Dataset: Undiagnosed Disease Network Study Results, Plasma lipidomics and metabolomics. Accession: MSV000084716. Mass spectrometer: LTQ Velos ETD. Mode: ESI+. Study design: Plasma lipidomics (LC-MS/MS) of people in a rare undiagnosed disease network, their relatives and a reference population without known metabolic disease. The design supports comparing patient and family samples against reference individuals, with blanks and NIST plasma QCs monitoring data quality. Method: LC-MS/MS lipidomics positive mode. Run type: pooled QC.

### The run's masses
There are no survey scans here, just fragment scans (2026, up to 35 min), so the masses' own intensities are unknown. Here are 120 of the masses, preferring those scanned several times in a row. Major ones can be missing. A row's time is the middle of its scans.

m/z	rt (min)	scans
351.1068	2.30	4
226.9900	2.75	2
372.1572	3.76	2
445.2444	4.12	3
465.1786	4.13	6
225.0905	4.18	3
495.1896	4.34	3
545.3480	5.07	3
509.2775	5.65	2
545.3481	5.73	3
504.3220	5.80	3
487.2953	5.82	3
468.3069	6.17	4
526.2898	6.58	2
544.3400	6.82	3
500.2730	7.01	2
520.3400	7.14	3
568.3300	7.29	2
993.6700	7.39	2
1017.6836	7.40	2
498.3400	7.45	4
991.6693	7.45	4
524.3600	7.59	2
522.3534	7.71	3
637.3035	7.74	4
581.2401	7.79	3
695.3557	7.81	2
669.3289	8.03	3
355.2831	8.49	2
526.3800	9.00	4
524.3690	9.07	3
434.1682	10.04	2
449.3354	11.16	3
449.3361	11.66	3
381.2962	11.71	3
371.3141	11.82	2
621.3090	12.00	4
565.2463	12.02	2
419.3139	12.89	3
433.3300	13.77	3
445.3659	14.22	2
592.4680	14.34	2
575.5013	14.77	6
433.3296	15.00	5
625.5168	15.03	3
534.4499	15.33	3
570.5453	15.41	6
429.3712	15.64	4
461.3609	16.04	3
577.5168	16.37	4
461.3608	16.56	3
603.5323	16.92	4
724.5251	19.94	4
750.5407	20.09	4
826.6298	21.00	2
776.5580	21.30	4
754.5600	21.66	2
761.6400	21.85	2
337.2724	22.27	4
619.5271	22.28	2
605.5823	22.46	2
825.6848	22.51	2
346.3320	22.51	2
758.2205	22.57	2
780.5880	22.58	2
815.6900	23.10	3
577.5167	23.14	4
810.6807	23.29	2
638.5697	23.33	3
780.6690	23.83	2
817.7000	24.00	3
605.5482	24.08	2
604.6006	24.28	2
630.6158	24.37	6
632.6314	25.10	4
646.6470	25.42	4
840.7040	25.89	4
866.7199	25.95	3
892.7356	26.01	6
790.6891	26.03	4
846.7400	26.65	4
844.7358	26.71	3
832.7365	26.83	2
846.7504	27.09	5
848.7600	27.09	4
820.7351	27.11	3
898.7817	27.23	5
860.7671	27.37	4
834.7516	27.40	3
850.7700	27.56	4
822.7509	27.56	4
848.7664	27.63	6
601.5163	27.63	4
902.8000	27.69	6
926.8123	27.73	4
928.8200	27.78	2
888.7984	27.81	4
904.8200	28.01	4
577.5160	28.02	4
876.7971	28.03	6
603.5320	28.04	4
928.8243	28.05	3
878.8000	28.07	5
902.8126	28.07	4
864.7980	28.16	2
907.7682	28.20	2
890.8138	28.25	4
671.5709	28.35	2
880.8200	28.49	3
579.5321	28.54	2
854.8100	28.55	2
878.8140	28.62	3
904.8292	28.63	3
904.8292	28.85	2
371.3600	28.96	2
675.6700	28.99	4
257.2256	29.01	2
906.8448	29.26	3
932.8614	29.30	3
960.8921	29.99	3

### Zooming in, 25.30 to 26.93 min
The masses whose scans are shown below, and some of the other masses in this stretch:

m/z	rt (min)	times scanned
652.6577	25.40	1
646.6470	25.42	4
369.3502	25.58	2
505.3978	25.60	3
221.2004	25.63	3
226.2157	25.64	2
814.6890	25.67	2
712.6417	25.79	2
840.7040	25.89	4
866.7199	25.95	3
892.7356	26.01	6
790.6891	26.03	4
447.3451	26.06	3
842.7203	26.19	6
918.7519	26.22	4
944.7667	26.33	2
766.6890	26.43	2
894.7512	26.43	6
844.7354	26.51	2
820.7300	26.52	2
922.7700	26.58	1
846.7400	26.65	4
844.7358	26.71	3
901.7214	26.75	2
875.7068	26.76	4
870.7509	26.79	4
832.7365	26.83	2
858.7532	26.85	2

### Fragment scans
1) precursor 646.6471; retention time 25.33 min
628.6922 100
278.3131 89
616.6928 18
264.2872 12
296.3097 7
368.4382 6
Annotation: The ion is C43H84NO2+. This scan alone may not settle the call. Much of the strong signal is not assigned to this ion.

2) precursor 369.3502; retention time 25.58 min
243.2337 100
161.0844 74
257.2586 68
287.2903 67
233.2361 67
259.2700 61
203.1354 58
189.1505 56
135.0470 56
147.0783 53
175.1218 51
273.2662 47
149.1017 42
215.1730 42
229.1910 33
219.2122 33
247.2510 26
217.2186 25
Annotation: The ion is C27H45+. This scan alone may not settle the call. Much of the strong signal is not assigned to this ion.

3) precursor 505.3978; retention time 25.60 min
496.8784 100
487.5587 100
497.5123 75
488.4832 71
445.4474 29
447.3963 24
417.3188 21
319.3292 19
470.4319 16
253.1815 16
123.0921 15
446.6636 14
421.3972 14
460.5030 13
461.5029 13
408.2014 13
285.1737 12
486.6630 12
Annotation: Best ion formula, uncertain: C30H53N2O4+. This scan alone may not settle the call. Much of the strong signal is not assigned to this ion.

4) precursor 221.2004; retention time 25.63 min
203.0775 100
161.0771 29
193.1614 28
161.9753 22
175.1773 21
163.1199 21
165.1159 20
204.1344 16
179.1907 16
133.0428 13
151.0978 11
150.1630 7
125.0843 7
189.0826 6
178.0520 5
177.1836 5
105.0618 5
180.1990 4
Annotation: Neutral losses: C2H2O to 179.1907.

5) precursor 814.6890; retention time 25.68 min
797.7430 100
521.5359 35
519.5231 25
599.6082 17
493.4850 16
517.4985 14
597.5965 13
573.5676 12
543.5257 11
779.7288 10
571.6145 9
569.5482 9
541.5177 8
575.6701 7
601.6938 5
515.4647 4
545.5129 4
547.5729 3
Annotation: Best ion formula, uncertain: C51H92NO6+.

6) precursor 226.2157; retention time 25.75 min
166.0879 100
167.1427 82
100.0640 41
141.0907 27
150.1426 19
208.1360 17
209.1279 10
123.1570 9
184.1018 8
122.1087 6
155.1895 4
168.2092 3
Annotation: Best ion formula, uncertain: C14H28NO+. Much of the strong signal is not assigned to this ion.

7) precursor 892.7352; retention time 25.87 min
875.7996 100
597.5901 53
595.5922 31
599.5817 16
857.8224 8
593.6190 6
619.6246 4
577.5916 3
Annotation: Best ion formula, uncertain: C57H98NO6+. This scan alone may not settle the call.

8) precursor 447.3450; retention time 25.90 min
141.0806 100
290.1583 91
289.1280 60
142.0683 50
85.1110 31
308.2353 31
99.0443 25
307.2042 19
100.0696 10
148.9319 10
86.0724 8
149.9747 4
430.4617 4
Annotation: Best ion formula, uncertain: C28H47O4+. This scan alone may not settle the call. Much of the strong signal is not assigned to this ion.

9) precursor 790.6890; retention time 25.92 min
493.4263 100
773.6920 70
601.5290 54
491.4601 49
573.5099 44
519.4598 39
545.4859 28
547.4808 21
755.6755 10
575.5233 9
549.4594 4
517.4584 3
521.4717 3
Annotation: The ion is C49H92NO6+. This scan alone may not settle the call.

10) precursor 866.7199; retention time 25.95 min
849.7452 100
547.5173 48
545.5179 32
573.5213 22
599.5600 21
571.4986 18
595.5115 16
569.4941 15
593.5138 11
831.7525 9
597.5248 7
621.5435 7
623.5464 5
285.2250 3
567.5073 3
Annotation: Best ion formula, uncertain: C55H96NO6+.

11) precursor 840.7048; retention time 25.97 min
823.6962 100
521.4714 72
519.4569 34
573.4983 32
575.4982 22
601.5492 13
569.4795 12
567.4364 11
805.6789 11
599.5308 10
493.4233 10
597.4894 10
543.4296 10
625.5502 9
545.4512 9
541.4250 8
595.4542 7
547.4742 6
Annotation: Best ion formula, uncertain: C53H94NO6+.

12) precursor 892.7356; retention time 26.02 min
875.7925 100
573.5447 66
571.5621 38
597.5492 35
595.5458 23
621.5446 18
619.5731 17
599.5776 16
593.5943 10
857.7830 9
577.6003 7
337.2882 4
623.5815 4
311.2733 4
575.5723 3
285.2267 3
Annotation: Best ion formula, uncertain: C57H98NO6+.

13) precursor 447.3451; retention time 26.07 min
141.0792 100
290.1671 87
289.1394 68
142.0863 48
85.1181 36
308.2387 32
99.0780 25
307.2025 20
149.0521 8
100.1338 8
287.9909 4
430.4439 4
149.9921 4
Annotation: Best ion formula, uncertain: C28H47O4+. This scan alone may not settle the call. Much of the strong signal is not assigned to this ion.

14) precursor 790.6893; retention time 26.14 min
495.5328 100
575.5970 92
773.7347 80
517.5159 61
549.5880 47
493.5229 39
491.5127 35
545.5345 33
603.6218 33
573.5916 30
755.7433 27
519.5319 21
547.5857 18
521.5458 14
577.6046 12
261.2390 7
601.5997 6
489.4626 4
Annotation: Best ion formula, uncertain: C49H92NO6+. This scan alone may not settle the call.

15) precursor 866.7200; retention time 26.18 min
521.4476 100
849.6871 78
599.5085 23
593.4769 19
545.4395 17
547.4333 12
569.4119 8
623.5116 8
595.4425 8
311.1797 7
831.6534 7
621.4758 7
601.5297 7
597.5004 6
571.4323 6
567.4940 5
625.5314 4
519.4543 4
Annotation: The ion is C55H96NO6+.

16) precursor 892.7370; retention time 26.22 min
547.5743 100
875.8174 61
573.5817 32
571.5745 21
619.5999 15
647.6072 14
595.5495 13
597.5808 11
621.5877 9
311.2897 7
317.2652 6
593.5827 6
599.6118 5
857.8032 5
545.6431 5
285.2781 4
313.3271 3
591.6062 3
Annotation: The ion is C57H98NO6+. This scan alone may not settle the call.

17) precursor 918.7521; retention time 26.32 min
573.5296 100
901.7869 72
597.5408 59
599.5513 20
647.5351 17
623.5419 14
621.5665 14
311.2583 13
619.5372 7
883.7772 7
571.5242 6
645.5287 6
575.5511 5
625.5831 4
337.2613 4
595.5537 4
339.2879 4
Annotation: Best ion formula, uncertain: C59H100NO6+.

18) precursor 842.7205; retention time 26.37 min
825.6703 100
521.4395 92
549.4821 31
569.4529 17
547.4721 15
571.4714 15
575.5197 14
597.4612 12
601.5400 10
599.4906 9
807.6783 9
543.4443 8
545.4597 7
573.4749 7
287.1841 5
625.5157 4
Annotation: Best ion formula, uncertain: C53H96NO6+.

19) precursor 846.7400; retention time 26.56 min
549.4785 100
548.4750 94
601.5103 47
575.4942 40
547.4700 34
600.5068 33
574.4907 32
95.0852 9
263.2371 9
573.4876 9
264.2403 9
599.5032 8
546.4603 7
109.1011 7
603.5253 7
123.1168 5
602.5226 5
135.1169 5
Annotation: The ion is C53H98NO6+. What was isolated is the M+2 isotope of that ion.

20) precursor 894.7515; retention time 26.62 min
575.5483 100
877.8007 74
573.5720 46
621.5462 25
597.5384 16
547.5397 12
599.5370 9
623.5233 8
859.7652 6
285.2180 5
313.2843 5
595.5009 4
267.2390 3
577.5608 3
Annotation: Best ion formula, uncertain: C57H100NO6+.

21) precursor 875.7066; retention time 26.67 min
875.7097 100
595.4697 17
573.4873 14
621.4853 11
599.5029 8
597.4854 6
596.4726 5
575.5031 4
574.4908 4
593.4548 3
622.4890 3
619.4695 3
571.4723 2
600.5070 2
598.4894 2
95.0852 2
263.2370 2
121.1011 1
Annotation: Best ion formula, uncertain: C55H96NaO6+.
Annotated peaks: 95.0852 C7H11+; 121.1011 C9H13+; 263.2370 C18H31O+; 571.4723 C37H63O4+; 573.4873 C37H65O4+; 575.5031 C37H67O4+; 599.5029 C39H67O4+; 619.4695 C39H64NaO4+; 875.7097 C55H96NaO6+ precursor

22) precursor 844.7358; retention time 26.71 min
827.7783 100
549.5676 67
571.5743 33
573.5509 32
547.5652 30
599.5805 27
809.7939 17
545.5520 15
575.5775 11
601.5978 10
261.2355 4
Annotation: Best ion formula, uncertain: C53H98NO6+.

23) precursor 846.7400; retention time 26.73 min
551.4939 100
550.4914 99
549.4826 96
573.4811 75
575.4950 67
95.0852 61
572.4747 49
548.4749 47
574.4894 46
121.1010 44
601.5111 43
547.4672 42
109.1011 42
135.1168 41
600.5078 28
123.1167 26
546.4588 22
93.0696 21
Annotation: Best ion formula, uncertain: C53H98NO6+. What was isolated is the M+2 isotope of that ion.

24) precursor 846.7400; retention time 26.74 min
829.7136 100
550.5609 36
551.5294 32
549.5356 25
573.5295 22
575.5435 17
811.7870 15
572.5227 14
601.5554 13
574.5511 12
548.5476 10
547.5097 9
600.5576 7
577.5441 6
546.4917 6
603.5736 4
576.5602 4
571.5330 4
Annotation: Best ion formula, uncertain: C53H98NO6+. What was isolated is the M+2 isotope of that ion.

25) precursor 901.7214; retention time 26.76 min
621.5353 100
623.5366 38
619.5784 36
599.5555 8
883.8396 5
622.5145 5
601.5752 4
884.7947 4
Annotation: Likely formula C57H98O6 ([M+Na]+, ion C57H98NaO6+). Likely class: Glycerolipids. This scan alone may not settle the call.
Annotated peaks: 599.5555 C44H71+; 601.5752 C37H77O5+; 623.5366 C40H72NaO3+

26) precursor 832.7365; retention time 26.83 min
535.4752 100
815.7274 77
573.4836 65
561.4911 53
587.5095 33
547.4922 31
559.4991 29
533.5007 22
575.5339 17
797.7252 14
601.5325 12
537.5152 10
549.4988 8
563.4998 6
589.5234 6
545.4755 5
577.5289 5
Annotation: The ion is C52H98NO6+. This scan alone may not settle the call.

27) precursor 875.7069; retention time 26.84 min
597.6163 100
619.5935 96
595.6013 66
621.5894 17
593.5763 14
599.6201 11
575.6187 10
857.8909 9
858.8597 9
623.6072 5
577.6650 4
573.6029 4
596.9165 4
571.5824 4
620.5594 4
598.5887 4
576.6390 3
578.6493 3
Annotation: Likely formula C55H96O6 ([M+Na]+, ion C55H96NaO6+). Likely class: Glycerolipids. This scan alone may not settle the call.
Annotated peaks: 577.6650 C41H85+; 595.6013 C39H79O3+; 597.6163 C39H81O3+

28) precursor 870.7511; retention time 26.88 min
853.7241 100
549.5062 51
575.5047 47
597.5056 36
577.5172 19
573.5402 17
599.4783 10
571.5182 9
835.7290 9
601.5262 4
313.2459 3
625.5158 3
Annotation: Appears at about the same time as scan 27, and together they fit one molecule, C55H96O6, as [M+Na]+ there and [M+NH4]+ here. That would make the ion C55H100NO6+.

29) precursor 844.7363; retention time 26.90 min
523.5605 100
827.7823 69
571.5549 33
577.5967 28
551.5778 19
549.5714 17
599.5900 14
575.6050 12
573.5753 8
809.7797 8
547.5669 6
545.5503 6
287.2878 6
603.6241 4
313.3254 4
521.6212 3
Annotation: The ion is C53H98NO6+. This scan alone may not settle the call. Much of the strong signal is not assigned to this ion.

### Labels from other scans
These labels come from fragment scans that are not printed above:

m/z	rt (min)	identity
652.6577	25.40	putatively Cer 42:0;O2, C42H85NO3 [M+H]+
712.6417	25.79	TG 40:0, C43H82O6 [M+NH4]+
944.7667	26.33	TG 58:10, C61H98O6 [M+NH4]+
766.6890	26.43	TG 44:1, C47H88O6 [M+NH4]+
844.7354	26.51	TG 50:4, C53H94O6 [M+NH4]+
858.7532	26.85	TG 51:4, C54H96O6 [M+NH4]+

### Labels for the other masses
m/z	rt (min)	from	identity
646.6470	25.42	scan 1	probably C43H84NO2+ (the spectrum may be mixed)
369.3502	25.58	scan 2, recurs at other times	probably C27H45+ (the spectrum may be mixed) (perhaps background, or a peak's tail)
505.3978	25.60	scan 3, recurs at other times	tentatively C30H53N2O4+ (the spectrum may be mixed) (perhaps background, or a peak's tail)
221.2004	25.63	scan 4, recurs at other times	not assigned (perhaps background, or a peak's tail)
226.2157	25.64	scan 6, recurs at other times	tentatively C14H28NO+ (the spectrum may be mixed) (perhaps background, or a peak's tail)
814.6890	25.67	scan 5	tentatively C51H92NO6+
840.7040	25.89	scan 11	tentatively C53H94NO6+
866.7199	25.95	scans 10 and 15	tentatively C55H96NO6+
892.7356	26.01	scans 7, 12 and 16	tentatively C57H98NO6+
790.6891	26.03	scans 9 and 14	probably C49H92NO6+
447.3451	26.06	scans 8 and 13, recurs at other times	tentatively C28H47O4+ (the spectrum may be mixed) (perhaps background, or a peak's tail)
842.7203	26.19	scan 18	tentatively C53H96NO6+
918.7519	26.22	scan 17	tentatively C59H100NO6+
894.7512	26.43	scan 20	tentatively C57H100NO6+
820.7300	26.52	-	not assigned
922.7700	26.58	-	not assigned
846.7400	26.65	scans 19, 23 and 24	perhaps an isotope peak of C53H98NO6+
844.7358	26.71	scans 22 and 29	tentatively C53H98NO6+
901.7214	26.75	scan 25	probably C57H98O6 [M+Na]+
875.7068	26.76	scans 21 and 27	probably C55H96O6 [M+Na]+
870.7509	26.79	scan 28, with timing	probably [M+NH4]+ of the molecule that gives 875.7068 (C55H96O6)
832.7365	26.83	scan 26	probably C52H98NO6+

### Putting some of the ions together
- At 26.76 min, 2 masses probably come from one molecule, C55H96O6: 875.7068 [M+Na]+ and 870.7509 [M+NH4]+.